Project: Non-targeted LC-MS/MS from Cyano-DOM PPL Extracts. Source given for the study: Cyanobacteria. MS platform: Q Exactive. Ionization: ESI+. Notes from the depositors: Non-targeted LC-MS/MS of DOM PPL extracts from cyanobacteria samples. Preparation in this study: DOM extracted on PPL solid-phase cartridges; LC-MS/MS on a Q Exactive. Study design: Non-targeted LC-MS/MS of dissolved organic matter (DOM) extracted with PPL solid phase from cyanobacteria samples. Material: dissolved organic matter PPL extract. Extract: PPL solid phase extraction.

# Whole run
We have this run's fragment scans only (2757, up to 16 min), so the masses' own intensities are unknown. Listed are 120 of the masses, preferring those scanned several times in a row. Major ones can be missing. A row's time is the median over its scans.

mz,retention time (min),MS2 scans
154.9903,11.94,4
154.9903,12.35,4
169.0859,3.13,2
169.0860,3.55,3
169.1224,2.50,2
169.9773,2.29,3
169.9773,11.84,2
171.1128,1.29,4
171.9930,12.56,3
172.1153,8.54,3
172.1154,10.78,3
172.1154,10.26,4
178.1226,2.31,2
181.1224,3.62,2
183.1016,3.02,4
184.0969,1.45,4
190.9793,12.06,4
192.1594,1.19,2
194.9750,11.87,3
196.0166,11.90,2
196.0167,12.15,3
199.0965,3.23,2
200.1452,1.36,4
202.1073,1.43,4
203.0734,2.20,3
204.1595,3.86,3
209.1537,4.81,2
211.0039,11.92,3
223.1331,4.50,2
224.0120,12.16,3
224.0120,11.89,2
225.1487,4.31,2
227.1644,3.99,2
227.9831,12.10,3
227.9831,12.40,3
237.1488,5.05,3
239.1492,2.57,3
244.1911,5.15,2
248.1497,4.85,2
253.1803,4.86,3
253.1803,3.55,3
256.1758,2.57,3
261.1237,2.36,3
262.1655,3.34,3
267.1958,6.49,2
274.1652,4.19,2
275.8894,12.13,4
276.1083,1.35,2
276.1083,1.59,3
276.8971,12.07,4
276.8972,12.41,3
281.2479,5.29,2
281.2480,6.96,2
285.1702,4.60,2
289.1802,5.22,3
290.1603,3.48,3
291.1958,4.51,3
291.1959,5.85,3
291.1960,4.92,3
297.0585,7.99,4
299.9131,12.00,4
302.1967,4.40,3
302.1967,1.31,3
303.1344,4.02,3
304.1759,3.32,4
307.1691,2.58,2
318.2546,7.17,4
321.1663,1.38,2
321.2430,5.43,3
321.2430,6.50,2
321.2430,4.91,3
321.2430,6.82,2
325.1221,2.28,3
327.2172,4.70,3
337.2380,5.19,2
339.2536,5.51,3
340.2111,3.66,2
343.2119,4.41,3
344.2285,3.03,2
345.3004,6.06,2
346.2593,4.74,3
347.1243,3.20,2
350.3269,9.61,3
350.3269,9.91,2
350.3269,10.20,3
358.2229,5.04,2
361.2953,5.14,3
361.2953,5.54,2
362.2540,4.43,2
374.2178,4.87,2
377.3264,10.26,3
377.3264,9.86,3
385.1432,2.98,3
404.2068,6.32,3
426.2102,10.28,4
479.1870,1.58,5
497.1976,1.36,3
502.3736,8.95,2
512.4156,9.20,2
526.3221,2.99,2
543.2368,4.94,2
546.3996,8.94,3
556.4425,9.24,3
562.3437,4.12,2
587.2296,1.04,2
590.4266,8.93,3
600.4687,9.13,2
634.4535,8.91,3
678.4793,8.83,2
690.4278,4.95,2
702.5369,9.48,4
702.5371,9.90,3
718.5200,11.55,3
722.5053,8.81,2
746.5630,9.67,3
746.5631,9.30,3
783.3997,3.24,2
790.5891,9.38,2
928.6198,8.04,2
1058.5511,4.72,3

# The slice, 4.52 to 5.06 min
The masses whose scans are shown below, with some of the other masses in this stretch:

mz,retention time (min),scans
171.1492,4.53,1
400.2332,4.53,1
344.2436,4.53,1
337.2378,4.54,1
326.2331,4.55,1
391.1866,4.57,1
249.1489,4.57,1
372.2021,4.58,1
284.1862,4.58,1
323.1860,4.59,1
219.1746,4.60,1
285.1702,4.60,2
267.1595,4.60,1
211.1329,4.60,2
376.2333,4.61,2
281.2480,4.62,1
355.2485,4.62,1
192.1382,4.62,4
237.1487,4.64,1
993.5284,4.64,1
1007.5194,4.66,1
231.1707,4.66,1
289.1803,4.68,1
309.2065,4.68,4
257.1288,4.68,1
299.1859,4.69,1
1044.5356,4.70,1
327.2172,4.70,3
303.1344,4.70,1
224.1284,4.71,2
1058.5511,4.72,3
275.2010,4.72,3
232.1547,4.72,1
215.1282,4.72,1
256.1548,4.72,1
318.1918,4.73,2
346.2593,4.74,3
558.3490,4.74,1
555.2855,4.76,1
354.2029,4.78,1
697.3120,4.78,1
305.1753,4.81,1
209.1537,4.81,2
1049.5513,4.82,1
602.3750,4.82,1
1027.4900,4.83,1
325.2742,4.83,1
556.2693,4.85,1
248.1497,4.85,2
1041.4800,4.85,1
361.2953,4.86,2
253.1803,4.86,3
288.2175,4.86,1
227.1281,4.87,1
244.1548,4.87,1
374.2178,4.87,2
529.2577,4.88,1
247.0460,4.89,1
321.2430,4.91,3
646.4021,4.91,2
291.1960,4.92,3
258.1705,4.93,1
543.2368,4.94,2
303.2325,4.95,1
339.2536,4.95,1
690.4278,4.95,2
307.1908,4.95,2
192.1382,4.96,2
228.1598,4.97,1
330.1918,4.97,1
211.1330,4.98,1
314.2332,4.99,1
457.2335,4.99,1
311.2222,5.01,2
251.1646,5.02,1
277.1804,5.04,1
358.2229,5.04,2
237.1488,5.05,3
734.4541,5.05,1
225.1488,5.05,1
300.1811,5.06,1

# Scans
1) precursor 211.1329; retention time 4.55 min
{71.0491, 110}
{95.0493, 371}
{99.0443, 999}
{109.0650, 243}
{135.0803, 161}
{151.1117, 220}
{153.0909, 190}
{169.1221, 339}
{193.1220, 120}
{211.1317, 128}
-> The ion is C12H19O3+.
Peak assignments:
- 71.0491 C4H7O+
- 95.0493 C6H7O+
- 99.0443 C5H7O2+
- 109.0650 C7H9O+
- 135.0803 C9H11O+ loss of C3H8O2
- 151.1117 C10H15O+ loss of C2H4O2
- 153.0909 C9H13O2+ loss of C3H6O
- 169.1221 C10H17O2+ loss of C2H2O
- 193.1220 C12H17O2+ loss of H2O
- 211.1317 C12H19O3+ precursor

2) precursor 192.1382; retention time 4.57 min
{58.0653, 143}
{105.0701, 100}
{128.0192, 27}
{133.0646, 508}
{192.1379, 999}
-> The ion is C12H18NO+.
Peak assignments:
- 58.0653 C3H8N+
- 105.0701 C8H9+ loss of C4H9NO
- 133.0646 C9H9O+ loss of C3H9N
- 192.1379 C12H18NO+ precursor

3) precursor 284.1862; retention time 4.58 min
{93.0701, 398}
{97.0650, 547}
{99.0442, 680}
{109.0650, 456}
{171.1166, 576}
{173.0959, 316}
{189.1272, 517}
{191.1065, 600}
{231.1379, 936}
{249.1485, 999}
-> The ion is C15H26NO4+.
Peak assignments:
- 93.0701 C7H9+
- 97.0650 C6H9O+
- 99.0442 C5H7O2+
- 109.0650 C7H9O+
- 171.1166 C13H15+
- 173.0959 C12H13O+
- 189.1272 C13H17O+
- 191.1065 C12H15O2+
- 231.1379 C15H19O2+ loss of 2 H2O + NH3
- 249.1485 C15H21O3+ loss of H2O + NH3

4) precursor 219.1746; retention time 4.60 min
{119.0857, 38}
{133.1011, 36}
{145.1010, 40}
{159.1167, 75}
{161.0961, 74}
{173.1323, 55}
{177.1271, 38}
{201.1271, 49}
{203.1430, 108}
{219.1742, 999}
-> The ion is C15H23O+.
Peak assignments:
- 119.0857 C9H11+
- 133.1011 C10H13+ loss of C5H10O
- 145.1010 C11H13+ loss of C4H10O
- 159.1167 C12H15+ loss of C3H8O
- 161.0961 C11H13O+ loss of C4H10
- 173.1323 C13H17+ loss of C2H6O
- 177.1271 C12H17O+ loss of C3H6
- 203.1430 C14H19O+ loss of CH4
- 219.1742 C15H23O+ precursor

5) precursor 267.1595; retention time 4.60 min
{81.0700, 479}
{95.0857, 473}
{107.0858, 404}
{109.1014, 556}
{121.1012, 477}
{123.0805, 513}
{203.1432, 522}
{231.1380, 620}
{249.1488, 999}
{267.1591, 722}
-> The ion is C15H23O4+.
Peak assignments:
- 81.0700 C6H9+
- 95.0857 C7H11+
- 107.0858 C8H11+
- 109.1014 C8H13+
- 121.1012 C9H13+
- 123.0805 C8H11O+
- 203.1432 C14H19O+ loss of CH2O2 + H2O
- 231.1380 C15H19O2+ loss of 2 H2O
- 249.1488 C15H21O3+ loss of H2O
- 267.1591 C15H23O4+ precursor

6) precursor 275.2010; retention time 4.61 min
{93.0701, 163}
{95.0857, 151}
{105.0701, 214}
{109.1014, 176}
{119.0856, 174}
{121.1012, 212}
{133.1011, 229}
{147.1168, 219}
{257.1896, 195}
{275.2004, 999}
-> The ion is C18H27O2+.
Peak assignments:
- 93.0701 C7H9+
- 95.0857 C7H11+
- 105.0701 C8H9+
- 109.1014 C8H13+
- 119.0856 C9H11+
- 121.1012 C9H13+
- 133.1011 C10H13+
- 147.1168 C11H15+
- 257.1896 C18H25O+ loss of H2O
- 275.2004 C18H27O2+ precursor

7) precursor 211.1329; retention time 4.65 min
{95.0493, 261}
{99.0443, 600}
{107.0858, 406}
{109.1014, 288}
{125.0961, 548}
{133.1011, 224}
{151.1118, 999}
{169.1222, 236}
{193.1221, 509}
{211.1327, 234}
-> C12H19O3+; most likely C12H18O3 as [M+H]+. No structure assigned.
Peak assignments:
- 95.0493 C6H7O+
- 99.0443 C5H7O2+
- 107.0858 C8H11+
- 109.1014 C8H13+
- 125.0961 C8H13O+ loss of C4H6O2
- 133.1011 C10H13+ loss of C2H6O3
- 151.1118 C10H15O+ loss of C2H4O2
- 169.1222 C10H17O2+ loss of C2H2O
- 193.1221 C12H17O2+ loss of H2O
- 211.1327 C12H19O3+ precursor

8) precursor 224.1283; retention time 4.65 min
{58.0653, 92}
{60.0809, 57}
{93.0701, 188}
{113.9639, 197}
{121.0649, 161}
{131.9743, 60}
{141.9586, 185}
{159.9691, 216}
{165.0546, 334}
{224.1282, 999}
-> The ion is C12H18NO3+.
Peak assignments:
- 58.0653 C3H8N+
- 60.0809 C3H10N+
- 93.0701 C7H9+
- 121.0649 C8H9O+
- 165.0546 C9H9O3+ loss of C3H9N
- 224.1282 C12H18NO3+ precursor

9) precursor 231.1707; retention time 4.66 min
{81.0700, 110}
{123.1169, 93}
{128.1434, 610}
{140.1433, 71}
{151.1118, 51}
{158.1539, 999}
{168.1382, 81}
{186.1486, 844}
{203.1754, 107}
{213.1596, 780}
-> C11H23N2O3+; most likely C11H22N2O3 as [M+H]+. No structure assigned. Class: Carboxylic acids and derivatives.
Peak assignments:
- 81.0700 C6H9+
- 123.1169 C9H15+
- 128.1434 C8H18N+
- 140.1433 C9H18N+ loss of C2H5NO3
- 151.1118 C10H15O+
- 158.1539 C9H20NO+ loss of C2H3NO2
- 168.1382 C10H18NO+ loss of CH5NO2
- 186.1486 C10H20NO2+ loss of CH3NO
- 203.1754 C10H23N2O2+ loss of CO
- 213.1596 C11H21N2O2+ loss of H2O

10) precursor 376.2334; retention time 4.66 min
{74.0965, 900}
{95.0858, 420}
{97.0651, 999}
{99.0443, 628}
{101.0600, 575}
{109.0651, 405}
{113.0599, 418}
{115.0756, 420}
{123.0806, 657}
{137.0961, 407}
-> The ion is C18H34NO7+.
Peak assignments:
- 95.0858 C7H11+
- 97.0651 C6H9O+
- 99.0443 C5H7O2+
- 101.0600 C5H9O2+
- 109.0651 C7H9O+
- 113.0599 C6H9O2+
- 115.0756 C6H11O2+
- 123.0806 C8H11O+
- 137.0961 C9H13O+

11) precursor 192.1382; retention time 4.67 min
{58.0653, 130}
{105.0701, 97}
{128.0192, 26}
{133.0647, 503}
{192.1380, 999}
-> The ion is C12H18NO+.
Peak assignments:
- 58.0653 C3H8N+
- 105.0701 C8H9+ loss of C4H9NO
- 133.0647 C9H9O+ loss of C3H9N
- 192.1380 C12H18NO+ precursor

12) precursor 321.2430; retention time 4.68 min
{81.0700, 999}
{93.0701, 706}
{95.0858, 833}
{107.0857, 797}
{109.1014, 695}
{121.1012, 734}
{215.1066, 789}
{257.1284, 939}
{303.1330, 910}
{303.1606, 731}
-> C20H33O3+; most likely C20H32O3 as [M+H]+. No structure assigned.
Peak assignments:
- 81.0700 C6H9+
- 93.0701 C7H9+
- 95.0858 C7H11+
- 107.0857 C8H11+
- 109.1014 C8H13+
- 121.1012 C9H13+
Candidates for C20H32O3 [M+H]+, with the chance of each:
- CC1=CC(=O)CC2C1(C)CCC(C)C2(C)CCC(C)CC(=O)O (32%)
- not listed (68%)

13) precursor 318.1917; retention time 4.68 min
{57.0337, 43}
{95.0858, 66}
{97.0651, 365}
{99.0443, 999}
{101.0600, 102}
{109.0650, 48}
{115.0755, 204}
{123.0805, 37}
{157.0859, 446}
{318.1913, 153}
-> The ion is C15H28NO6+.
Peak assignments:
- 57.0337 C3H5O+
- 95.0858 C7H11+
- 97.0651 C6H9O+
- 99.0443 C5H7O2+
- 101.0600 C5H9O2+
- 109.0650 C7H9O+
- 115.0755 C6H11O2+
- 157.0859 C8H13O3+
- 318.1913 C15H28NO6+ precursor

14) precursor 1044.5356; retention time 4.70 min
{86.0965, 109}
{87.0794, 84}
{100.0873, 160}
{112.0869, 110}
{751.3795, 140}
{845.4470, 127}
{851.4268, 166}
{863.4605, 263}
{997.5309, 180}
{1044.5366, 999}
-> Fragments with one fitting formula: 112.0869 C5H10N3+, 86.0965 C5H12N+. Often a marker: 86.0965 (leucine or isoleucine immonium); isomers are possible.

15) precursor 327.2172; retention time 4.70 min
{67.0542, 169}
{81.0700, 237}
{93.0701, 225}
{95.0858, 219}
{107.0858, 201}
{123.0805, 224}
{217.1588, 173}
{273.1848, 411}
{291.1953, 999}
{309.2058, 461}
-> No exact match. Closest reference: FA 18:2;O3 ([M+H-H2O]+ 311.2217), shifted by +15.9949 (+O). (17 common, 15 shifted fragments) Ion formula C18H31O5+. Treat the relationship as a lead only.
Peak assignments:
- 67.0542 C5H7+
- 81.0700 C6H9+
- 93.0701 C7H9+
- 95.0858 C7H11+
- 107.0858 C8H11+
- 123.0805 C8H11O+
- 273.1848 C18H25O2+ loss of 3 H2O
- 291.1953 C18H27O3+ loss of 2 H2O
- 309.2058 C18H29O4+ loss of H2O

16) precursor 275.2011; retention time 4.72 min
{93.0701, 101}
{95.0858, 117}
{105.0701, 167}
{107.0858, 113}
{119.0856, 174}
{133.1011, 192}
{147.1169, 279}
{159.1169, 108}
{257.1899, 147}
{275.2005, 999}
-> The ion is C18H27O2+. Class: Fatty Acyls.
Peak assignments:
- 93.0701 C7H9+
- 95.0858 C7H11+
- 105.0701 C8H9+
- 107.0858 C8H11+
- 119.0856 C9H11+
- 133.1011 C10H13+
- 147.1169 C11H15+
- 159.1169 C12H15+
- 257.1899 C18H25O+ loss of H2O
- 275.2005 C18H27O2+ precursor

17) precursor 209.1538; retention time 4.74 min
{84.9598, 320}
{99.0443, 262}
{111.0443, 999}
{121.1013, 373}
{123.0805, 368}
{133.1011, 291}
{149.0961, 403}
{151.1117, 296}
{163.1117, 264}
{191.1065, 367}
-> The ion is C13H21O2+.
Peak assignments:
- 99.0443 C5H7O2+
- 111.0443 C6H7O2+ loss of C7H14
- 121.1013 C9H13+ loss of C4H8O2
- 123.0805 C8H11O+ loss of C5H10O
- 133.1011 C10H13+ loss of C3H8O2
- 149.0961 C10H13O+ loss of C3H8O
- 151.1117 C10H15O+ loss of C3H6O
- 163.1117 C11H15O+ loss of C2H6O

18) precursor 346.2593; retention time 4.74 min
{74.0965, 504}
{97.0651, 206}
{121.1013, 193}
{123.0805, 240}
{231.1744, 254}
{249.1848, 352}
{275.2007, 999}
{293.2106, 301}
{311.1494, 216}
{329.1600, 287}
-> The ion is C18H36NO5+.
Peak assignments:
- 97.0651 C6H9O+
- 121.1013 C9H13+
- 123.0805 C8H11O+
- 231.1744 C16H23O+
- 249.1848 C16H25O2+
- 275.2007 C18H27O2+
- 293.2106 C18H29O3+ loss of 2 H2O + NH3

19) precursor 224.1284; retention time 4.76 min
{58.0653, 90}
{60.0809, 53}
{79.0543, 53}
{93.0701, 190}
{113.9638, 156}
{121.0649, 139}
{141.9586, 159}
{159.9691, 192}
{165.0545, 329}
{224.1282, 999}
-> The ion is C12H18NO3+.
Peak assignments:
- 58.0653 C3H8N+
- 60.0809 C3H10N+
- 79.0543 C6H7+
- 93.0701 C7H9+
- 121.0649 C8H9O+
- 165.0545 C9H9O3+ loss of C3H9N
- 224.1282 C12H18NO3+ precursor

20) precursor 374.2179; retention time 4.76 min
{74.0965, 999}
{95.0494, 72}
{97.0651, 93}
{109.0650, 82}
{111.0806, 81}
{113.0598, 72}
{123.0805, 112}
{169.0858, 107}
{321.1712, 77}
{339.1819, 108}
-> The ion is C18H32NO7+.
Peak assignments:
- 95.0494 C6H7O+
- 97.0651 C6H9O+
- 109.0650 C7H9O+
- 111.0806 C7H11O+
- 113.0598 C6H9O2+
- 123.0805 C8H11O+
- 169.0858 C9H13O3+
- 321.1712 C18H25O5+ loss of 2 H2O + NH3
- 339.1819 C18H27O6+ loss of H2O + NH3

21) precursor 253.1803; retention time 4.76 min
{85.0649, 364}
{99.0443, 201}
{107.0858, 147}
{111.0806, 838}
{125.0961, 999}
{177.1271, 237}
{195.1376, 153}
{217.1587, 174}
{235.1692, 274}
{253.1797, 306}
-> The ion is C15H25O3+.
Peak assignments:
- 85.0649 C5H9O+
- 99.0443 C5H7O2+
- 107.0858 C8H11+
- 111.0806 C7H11O+
- 125.0961 C8H13O+
- 177.1271 C12H17O+ loss of C3H8O2
- 195.1376 C12H19O2+ loss of C3H6O
- 217.1587 C15H21O+ loss of 2 H2O
- 235.1692 C15H23O2+ loss of H2O
- 253.1797 C15H25O3+ precursor

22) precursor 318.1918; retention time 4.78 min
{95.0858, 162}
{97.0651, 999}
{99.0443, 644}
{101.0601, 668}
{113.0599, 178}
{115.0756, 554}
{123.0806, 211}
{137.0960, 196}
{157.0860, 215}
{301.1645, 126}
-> The ion is C15H28NO6+.
Peak assignments:
- 95.0858 C7H11+
- 97.0651 C6H9O+
- 99.0443 C5H7O2+
- 101.0601 C5H9O2+
- 113.0599 C6H9O2+
- 115.0756 C6H11O2+
- 123.0806 C8H11O+
- 137.0960 C9H13O+
- 157.0860 C8H13O3+
- 301.1645 C15H25O6+ loss of NH3

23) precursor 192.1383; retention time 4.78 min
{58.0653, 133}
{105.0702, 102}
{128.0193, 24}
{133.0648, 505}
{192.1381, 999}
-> The ion is C12H18NO+.
Peak assignments:
- 58.0653 C3H8N+
- 105.0702 C8H9+ loss of C4H9NO
- 133.0648 C9H9O+ loss of C3H9N
- 192.1381 C12H18NO+ precursor

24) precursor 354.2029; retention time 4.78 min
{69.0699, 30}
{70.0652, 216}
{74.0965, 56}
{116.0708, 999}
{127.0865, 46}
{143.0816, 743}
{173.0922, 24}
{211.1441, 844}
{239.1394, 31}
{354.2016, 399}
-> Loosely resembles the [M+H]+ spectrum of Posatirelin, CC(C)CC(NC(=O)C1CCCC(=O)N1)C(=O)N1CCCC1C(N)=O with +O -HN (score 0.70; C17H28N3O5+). Candidate ion formulas, none certain: C17H28N3O5+ 0.62. The first would be C17H27N3O5 as [M+H]+. Assuming C17H28N3O5+: assigned ions: 211.1441 C11H19N2O2+, 143.0816 C6H11N2O2+, 127.0865 C6H11N2O+, 116.0708 C5H10NO2+, 74.0965 C4H12N+, 70.0652 C4H8N+.

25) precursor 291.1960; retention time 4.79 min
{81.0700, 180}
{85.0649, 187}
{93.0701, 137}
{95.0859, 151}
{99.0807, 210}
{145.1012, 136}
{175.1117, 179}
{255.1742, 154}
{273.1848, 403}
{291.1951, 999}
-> The ion is C18H27O3+.
Peak assignments:
- 81.0700 C6H9+
- 85.0649 C5H9O+
- 93.0701 C7H9+
- 95.0859 C7H11+
- 99.0807 C6H11O+
- 145.1012 C11H13+
- 175.1117 C12H15O+
- 255.1742 C18H23O+ loss of 2 H2O
- 273.1848 C18H25O2+ loss of H2O
- 291.1951 C18H27O3+ precursor

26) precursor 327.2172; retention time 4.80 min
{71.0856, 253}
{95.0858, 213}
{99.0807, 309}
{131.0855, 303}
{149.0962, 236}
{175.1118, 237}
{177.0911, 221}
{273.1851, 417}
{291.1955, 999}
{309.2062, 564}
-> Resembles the [M+H-H2O]+ spectrum of FA 18:2;O3 (m/z 311.2217); the precursor differs by +O. 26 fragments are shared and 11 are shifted. Ion formula C18H31O5+. Probably an extra oxygen (hydroxylated or oxidized form); the site is not known. The formula is firmer than the structure.
Peak assignments:
- 95.0858 C7H11+
- 99.0807 C6H11O+
- 131.0855 C10H11+
- 149.0962 C10H13O+
- 175.1118 C12H15O+
- 273.1851 C18H25O2+ loss of 3 H2O
- 291.1955 C18H27O3+ loss of 2 H2O
- 309.2062 C18H29O4+ loss of H2O

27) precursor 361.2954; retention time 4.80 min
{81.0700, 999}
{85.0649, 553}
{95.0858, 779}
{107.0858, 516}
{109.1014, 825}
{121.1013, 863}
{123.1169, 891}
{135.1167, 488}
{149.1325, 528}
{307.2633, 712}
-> C20H41O5+; most likely C20H40O5 as [M+H]+. No structure assigned.
Peak assignments:
- 81.0700 C6H9+
- 85.0649 C5H9O+
- 95.0858 C7H11+
- 107.0858 C8H11+
- 109.1014 C8H13+
- 121.1013 C9H13+
- 123.1169 C9H15+
- 135.1167 C10H15+
- 149.1325 C11H17+
- 307.2633 C20H35O2+ loss of 3 H2O

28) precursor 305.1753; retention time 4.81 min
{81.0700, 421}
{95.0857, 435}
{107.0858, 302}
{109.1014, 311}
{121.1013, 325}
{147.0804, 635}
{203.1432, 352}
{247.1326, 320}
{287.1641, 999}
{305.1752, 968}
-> The ion is C18H25O4+.
Peak assignments:
- 81.0700 C6H9+
- 95.0857 C7H11+
- 107.0858 C8H11+
- 109.1014 C8H13+
- 121.1013 C9H13+
- 147.0804 C10H11O+
- 203.1432 C14H19O+
- 247.1326 C15H19O3+ loss of C3H6O
- 287.1641 C18H23O3+ loss of H2O
- 305.1752 C18H25O4+ precursor

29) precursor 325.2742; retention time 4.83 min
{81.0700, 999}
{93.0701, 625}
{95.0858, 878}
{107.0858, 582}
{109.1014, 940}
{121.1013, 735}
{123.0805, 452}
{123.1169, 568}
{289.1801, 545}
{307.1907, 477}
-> Comes out with scan 27, and the two masses fit one molecule, C20H40O5, as [M+H]+ there and [M+H-2H2O]+ here. So this ion is probably C20H37O3+.
Peak assignments:
- 81.0700 C6H9+
- 93.0701 C7H9+
- 95.0858 C7H11+
- 107.0858 C8H11+
- 109.1014 C8H13+
- 121.1013 C9H13+
- 123.0805 C8H11O+
- 123.1169 C9H15+

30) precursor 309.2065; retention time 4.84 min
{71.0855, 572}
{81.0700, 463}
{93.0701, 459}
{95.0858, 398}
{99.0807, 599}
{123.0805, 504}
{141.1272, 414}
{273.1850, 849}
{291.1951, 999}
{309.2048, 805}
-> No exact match. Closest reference: FA 18:2;O3 ([M+H-2H2O]+ 293.2111), shifted by +15.9949 (+O). (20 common, 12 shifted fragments) That gives C18H29O4+. The scaffold is a hypothesis.
Peak assignments:
- 81.0700 C6H9+
- 93.0701 C7H9+
- 95.0858 C7H11+
- 99.0807 C6H11O+
- 123.0805 C8H11O+
- 273.1850 C18H25O2+ loss of 2 H2O
- 291.1951 C18H27O3+ loss of H2O
- 309.2048 C18H29O4+ precursor

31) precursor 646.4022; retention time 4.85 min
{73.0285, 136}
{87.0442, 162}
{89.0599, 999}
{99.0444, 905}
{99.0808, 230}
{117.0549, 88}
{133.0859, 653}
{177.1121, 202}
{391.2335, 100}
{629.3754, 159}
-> C29H60NO14+; most likely C29H56O14 as [M+NH4]+. No structure assigned.
Peak assignments:
- 73.0285 C3H5O2+
- 87.0442 C4H7O2+
- 89.0599 C4H9O2+
- 99.0444 C5H7O2+
- 99.0808 C6H11O+
- 117.0549 C5H9O3+
- 133.0859 C6H13O3+
- 177.1121 C8H17O4+
- 629.3754 C29H57O14+ loss of NH3
Candidates for C29H56O14 [M+NH4]+, with the chance of each:
- C#CCOCCOCCOCCOCCOCCOCCOCCOCCOCCOCCOCCOCCOCCO (21%)
- not listed (79%)

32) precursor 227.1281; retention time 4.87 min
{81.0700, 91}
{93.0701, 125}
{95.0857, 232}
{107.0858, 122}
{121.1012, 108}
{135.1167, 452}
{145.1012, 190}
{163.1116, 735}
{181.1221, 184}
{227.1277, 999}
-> The ion is C12H19O4+.
Peak assignments:
- 81.0700 C6H9+
- 93.0701 C7H9+
- 95.0857 C7H11+
- 107.0858 C8H11+
- 121.1012 C9H13+
- 135.1167 C10H15+ loss of C2H4O4
- 145.1012 C11H13+
- 163.1116 C11H15O+ loss of CH2O2 + H2O
- 181.1221 C11H17O2+ loss of CH2O2
- 227.1277 C12H19O4+ precursor

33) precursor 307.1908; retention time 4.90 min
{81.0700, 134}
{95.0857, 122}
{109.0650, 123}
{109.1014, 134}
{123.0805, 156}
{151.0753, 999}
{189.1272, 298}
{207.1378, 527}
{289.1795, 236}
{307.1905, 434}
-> The ion is C18H27O4+.
Peak assignments:
- 81.0700 C6H9+
- 95.0857 C7H11+
- 109.0650 C7H9O+
- 109.1014 C8H13+
- 123.0805 C8H11O+
- 151.0753 C9H11O2+
- 189.1272 C13H17O+
- 207.1378 C13H19O2+
- 289.1795 C18H25O3+ loss of H2O
- 307.1905 C18H27O4+ precursor

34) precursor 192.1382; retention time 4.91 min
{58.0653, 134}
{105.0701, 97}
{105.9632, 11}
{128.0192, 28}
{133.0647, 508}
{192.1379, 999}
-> The ion is C12H18NO+.
Peak assignments:
- 58.0653 C3H8N+
- 105.0701 C8H9+ loss of C4H9NO
- 133.0647 C9H9O+ loss of C3H9N
- 192.1379 C12H18NO+ precursor

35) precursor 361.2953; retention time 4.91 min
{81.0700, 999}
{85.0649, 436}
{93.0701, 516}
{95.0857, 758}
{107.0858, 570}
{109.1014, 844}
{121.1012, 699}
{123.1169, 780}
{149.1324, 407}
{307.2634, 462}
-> C20H41O5+; most likely C20H40O5 as [M+H]+. No structure assigned.
Peak assignments:
- 81.0700 C6H9+
- 85.0649 C5H9O+
- 93.0701 C7H9+
- 95.0857 C7H11+
- 107.0858 C8H11+
- 109.1014 C8H13+
- 121.1012 C9H13+
- 123.1169 C9H15+
- 149.1324 C11H17+
- 307.2634 C20H35O2+ loss of 3 H2O

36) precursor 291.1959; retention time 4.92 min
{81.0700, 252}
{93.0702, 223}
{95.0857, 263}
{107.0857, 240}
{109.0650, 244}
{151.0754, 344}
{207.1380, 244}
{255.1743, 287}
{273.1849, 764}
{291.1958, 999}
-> Level 3: related to the [M+H]+ ion of Medrysone, CC(=O)C1CCC2C3CC(C)C4=CC(=O)CCC4(C)C3C(O)CC12C, with -C4H6 (-54.0470 Da). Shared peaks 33, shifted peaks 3. Ion C18H27O3+, neutral C18H26O3. The link is tentative.
Peak assignments:
- 81.0700 C6H9+
- 93.0702 C7H9+
- 95.0857 C7H11+
- 107.0857 C8H11+
- 109.0650 C7H9O+
- 255.1743 C18H23O+ loss of 2 H2O
- 273.1849 C18H25O2+ loss of H2O
- 291.1958 C18H27O3+ precursor

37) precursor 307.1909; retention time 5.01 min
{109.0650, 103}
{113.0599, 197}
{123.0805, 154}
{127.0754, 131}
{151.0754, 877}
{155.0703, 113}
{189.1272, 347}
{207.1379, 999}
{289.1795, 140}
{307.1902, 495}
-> The ion is C18H27O4+.
Peak assignments:
- 109.0650 C7H9O+
- 113.0599 C6H9O2+
- 123.0805 C8H11O+
- 127.0754 C7H11O2+
- 151.0754 C9H11O2+
- 155.0703 C8H11O3+
- 189.1272 C13H17O+
- 207.1379 C13H19O2+
- 289.1795 C18H25O3+ loss of H2O
- 307.1902 C18H27O4+ precursor

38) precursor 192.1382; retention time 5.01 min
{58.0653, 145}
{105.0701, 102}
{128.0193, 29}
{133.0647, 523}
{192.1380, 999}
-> The ion is C12H18NO+.
Peak assignments:
- 58.0653 C3H8N+
- 105.0701 C8H9+ loss of C4H9NO
- 133.0647 C9H9O+ loss of C3H9N
- 192.1380 C12H18NO+ precursor

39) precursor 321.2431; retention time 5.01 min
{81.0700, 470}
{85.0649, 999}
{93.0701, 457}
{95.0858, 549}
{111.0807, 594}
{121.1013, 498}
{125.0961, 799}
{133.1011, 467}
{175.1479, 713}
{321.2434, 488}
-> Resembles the [M+H]+ spectrum of FA 18:4 (m/z 277.2162); the precursor differs by +C2H4O. (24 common, 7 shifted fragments) Formula C20H32O3, [M+H]+. The formula is firmer than the structure.
Peak assignments:
- 81.0700 C6H9+
- 85.0649 C5H9O+
- 93.0701 C7H9+
- 95.0858 C7H11+
- 111.0807 C7H11O+
- 121.1013 C9H13+
- 125.0961 C8H13O+
- 133.1011 C10H13+
- 321.2434 C20H33O3+ precursor

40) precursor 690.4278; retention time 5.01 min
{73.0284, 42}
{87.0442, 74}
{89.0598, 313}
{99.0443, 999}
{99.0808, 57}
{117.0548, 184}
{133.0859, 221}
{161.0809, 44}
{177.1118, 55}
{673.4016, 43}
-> C31H64NO15+; most likely C31H60O15 as [M+NH4]+. No structure assigned.
Peak assignments:
- 73.0284 C3H5O2+
- 87.0442 C4H7O2+
- 89.0598 C4H9O2+
- 99.0443 C5H7O2+
- 99.0808 C6H11O+
- 117.0548 C5H9O3+
- 133.0859 C6H13O3+
- 161.0809 C7H13O4+
- 177.1118 C8H17O4+
- 673.4016 C31H61O15+ loss of NH3
Candidates for C31H60O15 [M+NH4]+, with the chance of each:
- C#CCOCCOCCOCCOCCOCCOCCOCCOCCOCCOCCOCCOCCOCCOCCO (19%)
- C=CC(=O)OCCOCCOCCOCCOCCOCCOCCOCCOCCOCCOCCOCCOCCOCC (6%)
- not listed (75%)

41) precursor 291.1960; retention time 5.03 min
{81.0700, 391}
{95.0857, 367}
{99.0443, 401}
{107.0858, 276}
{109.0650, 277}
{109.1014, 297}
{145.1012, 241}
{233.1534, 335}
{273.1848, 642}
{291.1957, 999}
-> The ion is C18H27O3+.
Peak assignments:
- 81.0700 C6H9+
- 95.0857 C7H11+
- 99.0443 C5H7O2+
- 107.0858 C8H11+
- 109.0650 C7H9O+
- 109.1014 C8H13+
- 145.1012 C11H13+
- 233.1534 C15H21O2+ loss of C3H6O
- 273.1848 C18H25O2+ loss of H2O
- 291.1957 C18H27O3+ precursor

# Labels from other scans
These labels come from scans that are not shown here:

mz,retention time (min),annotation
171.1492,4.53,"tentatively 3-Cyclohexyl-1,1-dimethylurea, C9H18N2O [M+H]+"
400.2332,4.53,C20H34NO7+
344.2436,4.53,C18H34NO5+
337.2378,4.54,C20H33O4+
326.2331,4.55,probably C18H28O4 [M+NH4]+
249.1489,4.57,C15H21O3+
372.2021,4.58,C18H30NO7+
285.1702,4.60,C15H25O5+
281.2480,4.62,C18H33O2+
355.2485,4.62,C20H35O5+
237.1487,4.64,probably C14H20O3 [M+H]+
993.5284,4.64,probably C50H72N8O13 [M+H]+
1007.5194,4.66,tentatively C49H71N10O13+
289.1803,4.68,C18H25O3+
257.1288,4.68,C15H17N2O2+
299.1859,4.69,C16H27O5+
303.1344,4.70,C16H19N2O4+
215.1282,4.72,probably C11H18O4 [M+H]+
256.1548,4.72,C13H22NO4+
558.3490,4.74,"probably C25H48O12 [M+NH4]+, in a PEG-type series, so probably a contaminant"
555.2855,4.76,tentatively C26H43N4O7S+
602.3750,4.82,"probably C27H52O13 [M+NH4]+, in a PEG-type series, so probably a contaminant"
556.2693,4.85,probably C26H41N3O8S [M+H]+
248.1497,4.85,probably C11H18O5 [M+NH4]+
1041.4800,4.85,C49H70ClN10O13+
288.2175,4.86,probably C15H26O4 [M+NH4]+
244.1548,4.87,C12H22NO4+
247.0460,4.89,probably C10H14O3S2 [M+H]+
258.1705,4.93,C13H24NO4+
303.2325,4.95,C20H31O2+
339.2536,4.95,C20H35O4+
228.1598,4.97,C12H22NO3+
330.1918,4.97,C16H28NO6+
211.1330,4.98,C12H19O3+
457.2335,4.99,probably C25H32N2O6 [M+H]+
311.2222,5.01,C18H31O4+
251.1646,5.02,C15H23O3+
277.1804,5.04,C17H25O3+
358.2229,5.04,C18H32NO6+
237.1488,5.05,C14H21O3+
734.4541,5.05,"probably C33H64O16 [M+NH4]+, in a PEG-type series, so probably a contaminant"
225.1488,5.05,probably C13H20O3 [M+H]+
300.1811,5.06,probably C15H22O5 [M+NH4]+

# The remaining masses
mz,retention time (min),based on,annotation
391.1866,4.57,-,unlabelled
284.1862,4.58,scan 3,C15H26NO4+
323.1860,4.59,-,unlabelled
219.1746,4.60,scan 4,C15H23O+
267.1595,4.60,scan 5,C15H23O4+
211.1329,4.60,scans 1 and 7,probably C12H18O3 [M+H]+
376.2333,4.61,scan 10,C18H34NO7+
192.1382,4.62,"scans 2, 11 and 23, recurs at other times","C12H18NO+ (perhaps background, or a peak's tail)"
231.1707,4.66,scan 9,probably C11H22N2O3 [M+H]+
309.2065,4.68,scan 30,C18H29O4+
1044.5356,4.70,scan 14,unlabelled
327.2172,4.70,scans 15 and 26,C18H31O5+
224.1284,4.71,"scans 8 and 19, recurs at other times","C12H18NO3+ (perhaps background, or a peak's tail)"
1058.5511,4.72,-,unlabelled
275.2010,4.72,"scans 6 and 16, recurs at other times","C18H27O2+ (perhaps background, or a peak's tail)"
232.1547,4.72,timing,probably [M+NH4]+ of the molecule that gives 215.1282 (C11H18O4)
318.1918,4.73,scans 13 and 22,C15H28NO6+
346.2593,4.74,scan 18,C18H36NO5+
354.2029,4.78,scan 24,unlabelled
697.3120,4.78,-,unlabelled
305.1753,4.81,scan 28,C18H25O4+
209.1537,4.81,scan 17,C13H21O2+
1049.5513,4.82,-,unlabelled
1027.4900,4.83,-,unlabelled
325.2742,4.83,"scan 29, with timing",probably [M+H-2H2O]+ of the molecule that gives 361.2953 (C20H40O5)
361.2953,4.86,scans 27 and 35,probably C20H40O5 [M+H]+
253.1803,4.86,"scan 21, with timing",probably [M+H-H2O]+ of the molecule that gives 288.2175 (C15H26O4)
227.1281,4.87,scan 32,C12H19O4+
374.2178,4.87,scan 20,C18H32NO7+
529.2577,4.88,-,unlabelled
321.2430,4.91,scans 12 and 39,probably C20H32O3 [M+H]+
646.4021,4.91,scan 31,"probably C29H56O14 [M+NH4]+, in a PEG-type series, so probably a contaminant"
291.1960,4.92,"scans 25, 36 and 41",probably C18H26O3 [M+H]+
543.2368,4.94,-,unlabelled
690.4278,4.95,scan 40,"probably C31H60O15 [M+NH4]+, in a PEG-type series, so probably a contaminant"
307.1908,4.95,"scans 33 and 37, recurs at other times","C18H27O4+ (perhaps background, or a peak's tail)"
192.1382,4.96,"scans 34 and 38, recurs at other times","C12H18NO+ (perhaps background, or a peak's tail)"
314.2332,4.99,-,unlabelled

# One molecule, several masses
- At 4.72 min, 2 masses probably come from one molecule, C11H18O4: 215.1282 [M+H]+ and 232.1547 [M+NH4]+.
- At 4.86 min, 2 masses probably come from one molecule, C20H40O5: 361.2953 [M+H]+ and 325.2742 [M+H-2H2O]+.
- At 4.86 min, 2 masses probably come from one molecule, C15H26O4: 288.2175 [M+NH4]+ and 253.1803 [M+H-H2O]+.